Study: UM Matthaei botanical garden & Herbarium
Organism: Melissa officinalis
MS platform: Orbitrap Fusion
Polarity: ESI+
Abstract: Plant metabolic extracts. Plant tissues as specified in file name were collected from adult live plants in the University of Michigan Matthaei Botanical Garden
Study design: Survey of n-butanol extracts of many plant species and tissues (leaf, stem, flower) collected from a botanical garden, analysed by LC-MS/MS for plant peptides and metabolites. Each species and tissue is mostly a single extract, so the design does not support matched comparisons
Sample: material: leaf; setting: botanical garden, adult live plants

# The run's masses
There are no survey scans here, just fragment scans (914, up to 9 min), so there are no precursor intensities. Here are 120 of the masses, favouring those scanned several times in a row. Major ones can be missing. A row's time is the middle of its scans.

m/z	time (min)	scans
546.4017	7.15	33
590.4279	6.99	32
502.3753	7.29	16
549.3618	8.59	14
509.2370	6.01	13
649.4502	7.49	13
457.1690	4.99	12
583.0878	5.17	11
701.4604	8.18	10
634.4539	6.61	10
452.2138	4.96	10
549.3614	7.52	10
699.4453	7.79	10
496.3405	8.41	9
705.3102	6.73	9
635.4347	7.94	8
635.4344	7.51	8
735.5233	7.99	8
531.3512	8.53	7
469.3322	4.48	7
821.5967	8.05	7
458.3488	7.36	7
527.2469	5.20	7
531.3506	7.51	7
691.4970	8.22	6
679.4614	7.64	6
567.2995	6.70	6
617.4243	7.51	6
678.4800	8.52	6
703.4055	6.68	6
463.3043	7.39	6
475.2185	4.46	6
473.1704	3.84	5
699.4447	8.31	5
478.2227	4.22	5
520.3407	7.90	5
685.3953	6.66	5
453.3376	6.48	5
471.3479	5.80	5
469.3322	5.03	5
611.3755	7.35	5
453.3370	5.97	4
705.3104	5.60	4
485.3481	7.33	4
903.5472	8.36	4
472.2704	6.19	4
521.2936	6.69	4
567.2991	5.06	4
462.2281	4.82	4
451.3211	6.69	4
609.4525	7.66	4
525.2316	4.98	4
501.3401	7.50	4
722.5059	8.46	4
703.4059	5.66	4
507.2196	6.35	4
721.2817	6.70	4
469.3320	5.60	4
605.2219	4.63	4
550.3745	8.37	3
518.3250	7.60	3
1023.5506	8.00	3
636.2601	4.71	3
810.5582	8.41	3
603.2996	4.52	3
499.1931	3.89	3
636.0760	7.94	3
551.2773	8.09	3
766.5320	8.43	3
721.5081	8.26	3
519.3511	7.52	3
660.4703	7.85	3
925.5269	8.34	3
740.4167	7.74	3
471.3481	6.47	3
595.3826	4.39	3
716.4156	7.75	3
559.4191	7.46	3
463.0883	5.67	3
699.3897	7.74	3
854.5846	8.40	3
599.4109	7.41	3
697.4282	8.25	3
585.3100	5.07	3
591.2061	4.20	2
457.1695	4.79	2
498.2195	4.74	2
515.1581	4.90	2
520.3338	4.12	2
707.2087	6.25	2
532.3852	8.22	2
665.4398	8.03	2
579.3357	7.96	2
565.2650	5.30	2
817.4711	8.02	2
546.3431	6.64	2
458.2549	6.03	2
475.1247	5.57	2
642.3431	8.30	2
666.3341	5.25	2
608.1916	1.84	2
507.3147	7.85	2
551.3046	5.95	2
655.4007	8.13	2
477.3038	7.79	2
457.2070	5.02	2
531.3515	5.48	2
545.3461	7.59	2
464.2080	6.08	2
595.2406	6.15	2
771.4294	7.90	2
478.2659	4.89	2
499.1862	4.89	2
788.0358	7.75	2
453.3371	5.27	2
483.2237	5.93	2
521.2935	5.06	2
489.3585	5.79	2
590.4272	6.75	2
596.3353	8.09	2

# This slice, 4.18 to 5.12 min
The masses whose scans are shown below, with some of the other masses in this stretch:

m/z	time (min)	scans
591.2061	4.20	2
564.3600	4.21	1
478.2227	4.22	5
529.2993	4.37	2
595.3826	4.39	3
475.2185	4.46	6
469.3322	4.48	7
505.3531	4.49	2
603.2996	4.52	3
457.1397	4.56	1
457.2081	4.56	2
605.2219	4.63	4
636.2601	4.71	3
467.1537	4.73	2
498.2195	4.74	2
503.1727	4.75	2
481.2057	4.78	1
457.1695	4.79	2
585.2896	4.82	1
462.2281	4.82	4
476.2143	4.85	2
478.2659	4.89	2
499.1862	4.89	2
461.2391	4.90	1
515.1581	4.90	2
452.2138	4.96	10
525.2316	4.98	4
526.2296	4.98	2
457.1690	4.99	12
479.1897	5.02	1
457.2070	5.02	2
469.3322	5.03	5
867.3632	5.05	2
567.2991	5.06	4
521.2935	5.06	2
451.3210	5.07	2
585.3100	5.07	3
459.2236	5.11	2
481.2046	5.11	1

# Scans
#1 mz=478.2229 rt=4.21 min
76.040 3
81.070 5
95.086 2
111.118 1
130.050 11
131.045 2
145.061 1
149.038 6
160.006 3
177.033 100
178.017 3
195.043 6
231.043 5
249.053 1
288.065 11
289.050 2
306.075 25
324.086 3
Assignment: Tentative composition C28H32NO6+. This ion alone may not settle the call.
Fragment ions:
- 306.075: C18H12NO4+ (loss of C10H20O2)
- 288.065: C18H10NO3+ (loss of C10H22O3)
- 195.043: C13H7O2+
- 130.050: C5H8NO3+
- 81.070: C6H9+

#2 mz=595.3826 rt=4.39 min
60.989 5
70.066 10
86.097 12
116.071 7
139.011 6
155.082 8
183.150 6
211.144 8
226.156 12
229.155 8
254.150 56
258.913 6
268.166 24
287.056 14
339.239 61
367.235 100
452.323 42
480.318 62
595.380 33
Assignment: C29H51N6O7+; most likely C29H50N6O7 as [M+H]+. No structure assigned.
Fragment ions:
- 595.380: C29H51N6O7+ (precursor)
- 480.318: C24H42N5O5+ (loss of C5H9NO2)
- 452.323: C23H42N5O4+ (loss of C6H9NO3)
- 367.235: C18H31N4O4+
- 268.166: C13H22N3O3+
- 254.150: C12H20N3O3+
- 229.155: C11H21N2O3+
- 226.156: C11H20N3O2+
- 211.144: C11H19N2O2+
- 183.150: C10H19N2O+
- 155.082: C7H11N2O2+
- 116.071: C5H10NO2+
- 86.097: C5H12N+
- 70.066: C4H8N+

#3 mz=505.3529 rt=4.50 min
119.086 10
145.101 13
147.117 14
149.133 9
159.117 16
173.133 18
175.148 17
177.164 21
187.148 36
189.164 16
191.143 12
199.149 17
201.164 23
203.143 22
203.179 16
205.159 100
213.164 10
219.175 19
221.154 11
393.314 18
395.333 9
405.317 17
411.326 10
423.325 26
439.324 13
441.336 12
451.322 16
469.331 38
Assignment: C30H49O6+; most likely C30H48O6 as [M+H]+. No structure assigned.
Structure candidates for C30H48O6 [M+H]+, most likely first:
- Myrianthic acid, CC1CCC2(C(=O)O)CCC3(C)C(=CCC4C5(C)CC(O)C(O)C(C)(CO)C5CCC43C)C2C1(C)O: 0.15
- Arjungenin, CC1(C)CCC2(C(=O)O)CCC3(C)C(=CCC4C5(C)CC(O)C(O)C(C)(CO)C5CCC43C)C2C1O: 0.10
- 1,2,3,19-Tetrahydroxyurs-12-en-28-oic acid, CC1CCC2(C(=O)O)CCC3(C)C(=CCC4C5(C)C(O)C(O)C(O)C(C)(C)C5CCC43C)C2C1(C)O: 0.04
- other: 0.71
Fragment ions:
- 469.331: C30H45O4+ (loss of 2 H2O)
- 451.322: C30H43O3+ (loss of 3 H2O)
- 441.336: C29H45O3+ (loss of CH2O2 + H2O)
- 423.325: C29H43O2+
- 411.326: C28H43O2+ (loss of C2H6O4)
- 405.317: C29H41O+
- 395.333: C28H43O+ (loss of C2H6O5)
- 393.314: C28H41O+
- 221.154: C14H21O2+
- 219.175: C15H23O+
- 213.164: C16H21+
- 205.159: C14H21O+
- 203.179: C15H23+
- 203.143: C14H19O+
- 201.164: C15H21+
- 199.149: C15H19+
- 191.143: C13H19O+
- 189.164: C14H21+
- 187.148: C14H19+
- 177.164: C13H21+
- 175.148: C13H19+
- 173.133: C13H17+
- 159.117: C12H15+
- 149.133: C11H17+
- 147.117: C11H15+
- 145.101: C11H13+
- 119.086: C9H11+

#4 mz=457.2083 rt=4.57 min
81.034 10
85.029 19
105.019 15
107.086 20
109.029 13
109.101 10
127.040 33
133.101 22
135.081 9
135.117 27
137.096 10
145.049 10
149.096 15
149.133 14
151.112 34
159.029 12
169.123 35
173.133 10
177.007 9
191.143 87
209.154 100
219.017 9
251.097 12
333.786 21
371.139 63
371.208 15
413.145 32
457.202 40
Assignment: Tentative composition C22H33O10+. This ion alone may not settle the call.
Fragment ions:
- 457.202: C22H33O10+ (precursor)
- 413.145: C19H25O10+ (loss of C3H8)
- 371.208: C19H31O7+ (loss of C3H2O3)
- 209.154: C13H21O2+
- 191.143: C13H19O+
- 173.133: C13H17+
- 169.123: C10H17O2+
- 159.029: C6H7O5+
- 151.112: C10H15O+
- 149.133: C11H17+
- 149.096: C10H13O+
- 145.049: C6H9O4+
- 137.096: C9H13O+
- 135.117: C10H15+
- 135.081: C9H11O+
- 133.101: C10H13+
- 127.040: C6H7O3+
- 109.101: C8H13+
- 109.029: C6H5O2+
- 107.086: C8H11+
- 105.019: C3H5O4+
- 85.029: C4H5O2+
- 81.034: C5H5O+

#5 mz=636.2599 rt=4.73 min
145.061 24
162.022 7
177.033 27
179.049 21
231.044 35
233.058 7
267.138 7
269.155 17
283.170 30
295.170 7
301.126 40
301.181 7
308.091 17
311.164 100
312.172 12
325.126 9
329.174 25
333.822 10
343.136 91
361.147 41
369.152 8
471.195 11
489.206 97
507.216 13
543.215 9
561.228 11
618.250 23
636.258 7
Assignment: Ion formula C30H42N3O10S+; adduct and structure open.
Fragment ions:
- 636.258: C30H42N3O10S+ (precursor)
- 618.250: C30H40N3O9S+ (loss of H2O)
- 561.228: C28H37N2O8S+ (loss of C2H5NO2)
- 543.215: C28H35N2O7S+ (loss of C2H7NO3)
- 507.216: C25H35N2O7S+ (loss of C5H7NO3)
- 489.206: C25H33N2O6S+ (loss of C5H9NO4)
- 471.195: C25H31N2O5S+ (loss of C5H11NO5)
- 361.147: C20H25O4S+
- 312.172: C18H22N3O2+
- 301.181: C19H25O3+
- 269.155: C18H21O2+
- 162.022: C5H8NO3S+
- 145.061: C5H9N2O3+

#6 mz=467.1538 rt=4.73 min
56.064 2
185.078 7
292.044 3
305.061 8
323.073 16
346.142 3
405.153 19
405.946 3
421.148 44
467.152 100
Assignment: Mass differences fit CH2O2 to 421.148. Candidate ion formulas, none certain: C16H28N4O10P+, score 0.22. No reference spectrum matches.

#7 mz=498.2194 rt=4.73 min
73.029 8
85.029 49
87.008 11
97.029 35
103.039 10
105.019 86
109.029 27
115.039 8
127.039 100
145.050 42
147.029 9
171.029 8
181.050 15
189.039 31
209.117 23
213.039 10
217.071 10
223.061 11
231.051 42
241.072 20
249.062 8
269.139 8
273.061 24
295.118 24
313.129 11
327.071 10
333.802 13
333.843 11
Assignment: C20H36NO13+; most likely C20H32O13 as [M+NH4]+. No structure assigned.
Fragment ions:
- 273.061: C11H13O8+
- 269.139: C14H21O5+
- 241.072: C11H13O6+
- 231.051: C9H11O7+
- 223.061: C11H11O5+
- 217.071: C9H13O6+
- 213.039: C9H9O6+
- 209.117: C12H17O3+
- 189.039: C7H9O6+
- 181.050: C9H9O4+
- 171.029: C7H7O5+
- 147.029: C5H7O5+
- 145.050: C6H9O4+
- 127.039: C6H7O3+
- 115.039: C5H7O3+
- 109.029: C6H5O2+
- 105.019: C3H5O4+
- 103.039: C4H7O3+
- 97.029: C5H5O2+
- 87.008: C3H3O3+
- 85.029: C4H5O2+
- 73.029: C3H5O2+

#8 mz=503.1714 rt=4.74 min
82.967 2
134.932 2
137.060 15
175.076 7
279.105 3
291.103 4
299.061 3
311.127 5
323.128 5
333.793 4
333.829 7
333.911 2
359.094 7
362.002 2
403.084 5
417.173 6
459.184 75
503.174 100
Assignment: C20H32NaO13+; most likely C20H32O13 as [M+Na]+. No structure assigned. This ion alone may not settle the call.
Fragment ions:
- 503.174: C20H32NaO13+ (precursor)
- 459.184: C19H32NaO11+ (loss of CO2)
- 417.173: C17H30NaO10+ (loss of C3H2O3)
- 403.084: C14H20NaO12+ (loss of C6H12O)
- 359.094: C13H20NaO10+ (loss of C7H12O3)
- 299.061: C9H15O11+
- 175.076: C11H11O2+
- 137.060: C8H9O2+

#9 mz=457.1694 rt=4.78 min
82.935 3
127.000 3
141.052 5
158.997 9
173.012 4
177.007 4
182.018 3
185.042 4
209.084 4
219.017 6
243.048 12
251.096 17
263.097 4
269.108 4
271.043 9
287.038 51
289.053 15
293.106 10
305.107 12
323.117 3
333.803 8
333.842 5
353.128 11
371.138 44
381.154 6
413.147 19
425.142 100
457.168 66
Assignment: C19H30NaO11+; most likely C19H30O11 as [M+Na]+. No structure assigned. This scan alone may not settle the call.
Fragment ions:
- 457.168: C19H30NaO11+ (precursor)
- 425.142: C18H26NaO10+ (loss of CH4O)
- 305.107: C9H21O11+ (loss of C10H9Na)
- 289.053: C9H14NaO9+ (loss of C10H16O2)
- 287.038: C9H12NaO9+ (loss of C10H18O2)
- 271.043: C9H12NaO8+ (loss of C10H18O3)
- 243.048: C8H12NaO7+
- 141.052: C5H10NaO3+

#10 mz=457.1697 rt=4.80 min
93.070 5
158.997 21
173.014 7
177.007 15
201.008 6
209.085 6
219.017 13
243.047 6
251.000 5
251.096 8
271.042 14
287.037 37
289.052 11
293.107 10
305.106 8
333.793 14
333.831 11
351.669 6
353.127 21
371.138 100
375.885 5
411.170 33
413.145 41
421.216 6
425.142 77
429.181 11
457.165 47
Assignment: Ion formula C19H30NaO11+; adduct and structure open. This scan alone may not settle the call.

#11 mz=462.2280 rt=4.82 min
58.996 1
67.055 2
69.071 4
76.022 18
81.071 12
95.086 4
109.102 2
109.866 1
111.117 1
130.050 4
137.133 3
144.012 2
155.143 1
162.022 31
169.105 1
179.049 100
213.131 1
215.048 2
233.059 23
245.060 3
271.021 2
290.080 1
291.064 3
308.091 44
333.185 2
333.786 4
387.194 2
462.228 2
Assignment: [M+H]+ of C20H35N3O7S; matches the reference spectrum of N(C(=O)CCC(NC(=O)CCCCCCCCC)C(=O)O)C(CS)C(=O)NCC(=O)O.
Fragment ions:
- 462.228: C20H36N3O7S+ (precursor)
- 387.194: C18H31N2O5S+ (loss of C2H5NO2)
- 333.185: C15H29N2O4S+ (loss of C5H7NO3)
- 308.091: C10H18N3O6S+ (loss of C10H18O)
- 291.064: C10H15N2O6S+ (loss of C10H21NO)
- 290.080: C10H16N3O5S+ (loss of C10H20O2)
- 213.131: C12H21OS+
- 169.105: C10H17S+
- 162.022: C5H8NO3S+
- 155.143: C10H19O+
- 144.012: C5H6NO2S+
- 137.133: C10H17+
- 130.050: C5H8NO3+
- 111.117: C8H15+
- 109.102: C8H13+
- 95.086: C7H11+
- 81.071: C6H9+
- 76.022: C2H6NS+

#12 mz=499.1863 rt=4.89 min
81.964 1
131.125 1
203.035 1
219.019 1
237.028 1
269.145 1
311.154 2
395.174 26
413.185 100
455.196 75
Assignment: Mass differences fit CO2 to 455.196, C3H2O3 to 413.185. Candidate ion formulas, none certain: C29H27N2O6+, score 0.35; C20H37O10P2+, score 0.33. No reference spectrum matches.

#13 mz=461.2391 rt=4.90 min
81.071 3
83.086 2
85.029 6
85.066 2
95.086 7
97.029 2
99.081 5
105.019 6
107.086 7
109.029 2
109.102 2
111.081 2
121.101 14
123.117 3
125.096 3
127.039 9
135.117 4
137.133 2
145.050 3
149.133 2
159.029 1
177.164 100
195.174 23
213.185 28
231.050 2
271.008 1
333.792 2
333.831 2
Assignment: Ion formula C22H37O10+; adduct and structure open.
Fragment ions:
- 213.185: C13H25O2+
- 195.174: C13H23O+
- 177.164: C13H21+
- 135.117: C10H15+
- 127.039: C6H7O3+
- 121.101: C9H13+
- 107.086: C8H11+
- 105.019: C3H5O4+
- 99.081: C6H11O+
- 95.086: C7H11+
- 85.029: C4H5O2+

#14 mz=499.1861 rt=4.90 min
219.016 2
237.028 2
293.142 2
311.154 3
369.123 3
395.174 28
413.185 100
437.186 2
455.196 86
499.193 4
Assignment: Mass differences fit CO2 to 455.196, C3H2O3 to 413.185. Candidate ion formulas, none certain: C29H27N2O6+, score 0.36. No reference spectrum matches.

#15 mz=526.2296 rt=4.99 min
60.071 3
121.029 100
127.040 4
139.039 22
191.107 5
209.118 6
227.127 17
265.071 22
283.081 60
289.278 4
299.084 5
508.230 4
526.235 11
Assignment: C25H36NO11+; most likely C25H32O11 as [M+NH4]+. No structure assigned. Likely class: Fatty Acyls.
Structure candidates for C25H32O11 [M+NH4]+, most likely first:
- O=C(O)CC1CCC(=O)C1CC=CCCOC1OC(COC(=O)c2ccc(O)cc2)C(O)C(O)C1O (in silico): 0.19
- other: 0.81
Fragment ions:
- 283.081: C13H15O7+
- 265.071: C13H13O6+
- 227.127: C12H19O4+
- 209.118: C12H17O3+
- 191.107: C12H15O2+
- 139.039: C7H7O3+
- 127.040: C6H7O3+
- 121.029: C7H5O2+

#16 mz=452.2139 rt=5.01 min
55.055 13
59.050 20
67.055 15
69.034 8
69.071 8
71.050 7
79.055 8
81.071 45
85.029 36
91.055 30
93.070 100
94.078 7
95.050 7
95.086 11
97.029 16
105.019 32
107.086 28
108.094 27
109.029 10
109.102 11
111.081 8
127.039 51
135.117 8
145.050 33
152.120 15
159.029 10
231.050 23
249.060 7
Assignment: C19H34NO11+; most likely C19H30O11 as [M+NH4]+. No structure assigned.
Fragment ions:
- 249.060: C9H13O8+
- 231.050: C9H11O7+
- 159.029: C6H7O5+
- 145.050: C6H9O4+
- 135.117: C10H15+
- 127.039: C6H7O3+
- 111.081: C7H11O+
- 109.102: C8H13+
- 109.029: C6H5O2+
- 107.086: C8H11+
- 105.019: C3H5O4+
- 97.029: C5H5O2+
- 95.086: C7H11+
- 95.050: C6H7O+
- 93.070: C7H9+
- 91.055: C7H7+
- 85.029: C4H5O2+
- 81.071: C6H9+
- 79.055: C6H7+
- 71.050: C4H7O+
- 69.071: C5H9+
- 69.034: C4H5O+
- 67.055: C5H7+
- 59.050: C3H7O+
- 55.055: C4H7+

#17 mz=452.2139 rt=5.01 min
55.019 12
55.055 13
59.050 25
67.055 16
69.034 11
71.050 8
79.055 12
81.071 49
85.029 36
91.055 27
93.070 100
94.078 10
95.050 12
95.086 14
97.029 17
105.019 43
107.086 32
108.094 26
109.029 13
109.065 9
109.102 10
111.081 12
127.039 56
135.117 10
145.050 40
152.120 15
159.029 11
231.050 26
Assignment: C19H34NO11+; most likely C19H30O11 as [M+NH4]+. No structure assigned.
Fragment ions:
- 231.050: C9H11O7+
- 159.029: C6H7O5+
- 145.050: C6H9O4+
- 135.117: C10H15+
- 127.039: C6H7O3+
- 111.081: C7H11O+
- 109.102: C8H13+
- 109.065: C7H9O+
- 109.029: C6H5O2+
- 107.086: C8H11+
- 105.019: C3H5O4+
- 97.029: C5H5O2+
- 95.086: C7H11+
- 95.050: C6H7O+
- 93.070: C7H9+
- 91.055: C7H7+
- 85.029: C4H5O2+
- 81.071: C6H9+
- 79.055: C6H7+
- 71.050: C4H7O+
- 69.034: C4H5O+
- 67.055: C5H7+
- 59.050: C3H7O+
- 55.055: C4H7+
- 55.019: C3H3O+

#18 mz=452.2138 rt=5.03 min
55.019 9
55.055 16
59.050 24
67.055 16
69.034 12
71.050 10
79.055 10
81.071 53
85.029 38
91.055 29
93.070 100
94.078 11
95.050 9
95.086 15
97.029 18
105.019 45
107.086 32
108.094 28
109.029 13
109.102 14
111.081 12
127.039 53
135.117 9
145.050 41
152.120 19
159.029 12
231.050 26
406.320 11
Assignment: C19H34NO11+; most likely C19H30O11 as [M+NH4]+. No structure assigned.
Fragment ions:
- 231.050: C9H11O7+
- 159.029: C6H7O5+
- 145.050: C6H9O4+
- 135.117: C10H15+
- 127.039: C6H7O3+
- 111.081: C7H11O+
- 109.102: C8H13+
- 109.029: C6H5O2+
- 107.086: C8H11+
- 105.019: C3H5O4+
- 97.029: C5H5O2+
- 95.086: C7H11+
- 95.050: C6H7O+
- 93.070: C7H9+
- 91.055: C7H7+
- 85.029: C4H5O2+
- 81.071: C6H9+
- 79.055: C6H7+
- 71.050: C4H7O+
- 69.034: C4H5O+
- 67.055: C5H7+
- 59.050: C3H7O+
- 55.055: C4H7+
- 55.019: C3H3O+

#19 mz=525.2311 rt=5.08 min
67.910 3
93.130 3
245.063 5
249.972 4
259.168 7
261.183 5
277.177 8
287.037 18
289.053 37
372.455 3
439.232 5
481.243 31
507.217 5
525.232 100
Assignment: C24H38NaO11+; most likely C24H38O11 as [M+Na]+. No structure assigned.
Fragment ions:
- 525.232: C24H38NaO11+ (precursor)
- 481.243: C23H38NaO9+ (loss of CO2)
- 439.232: C21H36NaO8+ (loss of C3H2O3)
- 289.053: C9H14NaO9+
- 287.037: C9H12NaO9+
- 277.177: C15H26NaO3+
- 261.183: C15H26NaO2+
- 259.168: C15H24NaO2+
- 245.063: C8H14NaO7+

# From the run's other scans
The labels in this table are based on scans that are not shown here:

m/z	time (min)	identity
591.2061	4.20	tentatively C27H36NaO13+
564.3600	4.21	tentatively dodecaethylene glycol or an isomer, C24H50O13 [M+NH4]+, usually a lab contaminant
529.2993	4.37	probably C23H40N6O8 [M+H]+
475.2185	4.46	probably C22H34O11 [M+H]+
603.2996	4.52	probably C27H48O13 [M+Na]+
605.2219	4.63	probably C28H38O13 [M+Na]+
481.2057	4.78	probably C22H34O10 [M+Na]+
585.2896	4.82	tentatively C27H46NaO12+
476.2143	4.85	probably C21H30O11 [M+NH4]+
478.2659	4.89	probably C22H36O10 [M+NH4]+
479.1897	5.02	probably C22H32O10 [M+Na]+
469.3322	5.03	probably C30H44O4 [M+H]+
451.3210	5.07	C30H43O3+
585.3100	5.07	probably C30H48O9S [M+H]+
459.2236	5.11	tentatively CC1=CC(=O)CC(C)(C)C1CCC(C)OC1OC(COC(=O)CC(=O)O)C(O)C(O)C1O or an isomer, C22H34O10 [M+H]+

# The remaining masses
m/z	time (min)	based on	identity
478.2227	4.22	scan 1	tentatively C28H32NO6+
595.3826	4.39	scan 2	probably C29H50N6O7 [M+H]+
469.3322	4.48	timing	probably [M+H-2H2O]+ of the molecule that gives 505.3531 (C30H48O6)
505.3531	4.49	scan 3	probably C30H48O6 [M+H]+
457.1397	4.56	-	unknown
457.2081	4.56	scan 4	tentatively C22H33O10+
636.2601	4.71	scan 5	C30H42N3O10S+
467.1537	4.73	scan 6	unknown
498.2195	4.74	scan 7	probably C20H32O13 [M+NH4]+
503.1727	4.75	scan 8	probably C20H32O13 [M+Na]+
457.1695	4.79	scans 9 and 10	probably C19H30O11 [M+Na]+
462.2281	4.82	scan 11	putatively CCCCCCCCCC(=O)NC(CCC(=O)NC(CS)C(=O)NCC(=O)O)C(=O)O, C20H35N3O7S [M+H]+
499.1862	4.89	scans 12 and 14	unknown
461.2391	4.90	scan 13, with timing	probably [M+H]+ of the molecule that gives 478.2659 (C22H36O10)
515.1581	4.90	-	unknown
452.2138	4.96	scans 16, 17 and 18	probably C19H30O11 [M+NH4]+
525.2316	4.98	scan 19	probably C24H38O11 [M+Na]+
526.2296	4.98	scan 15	probably C25H32O11 [M+NH4]+
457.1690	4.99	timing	probably [M+Na]+ of the molecule that gives 452.2138 (C19H30O11)
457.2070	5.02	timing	probably [M+H]+ of the molecule that gives 479.1897 (C22H32O10)
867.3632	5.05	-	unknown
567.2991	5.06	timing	probably [M+H-H2O]+ of the molecule that gives 585.3100 (C30H48O9S)
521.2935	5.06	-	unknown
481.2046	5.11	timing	probably [M+Na]+ of the molecule that gives 459.2236 (C22H34O10)

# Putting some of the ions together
- At 4.49 min, 2 masses probably come from one molecule, C30H48O6: 505.3531 [M+H]+ and 469.3322 [M+H-2H2O]+.
- At 4.89 min, 2 masses probably come from one molecule, C22H36O10: 478.2659 [M+NH4]+ and 461.2391 [M+H]+.
- At 4.96 min, 2 masses probably come from one molecule, C19H30O11: 452.2138 [M+NH4]+ and 457.1690 [M+Na]+.
- At 5.02 min, 2 masses probably come from one molecule, C22H32O10: 479.1897 [M+Na]+ and 457.2070 [M+H]+.
- At 5.07 min, 2 masses probably come from one molecule, C30H48O9S: 585.3100 [M+H]+ and 567.2991 [M+H-H2O]+.
- At 5.11 min, 2 masses probably come from one molecule, tentatively CC1=CC(=O)CC(C)(C)C1CCC(C)OC1OC(COC(=O)CC(=O)O)C(O)C(O)C1O or an isomer (C22H34O10): 459.2236 [M+H]+ and 481.2046 [M+Na]+.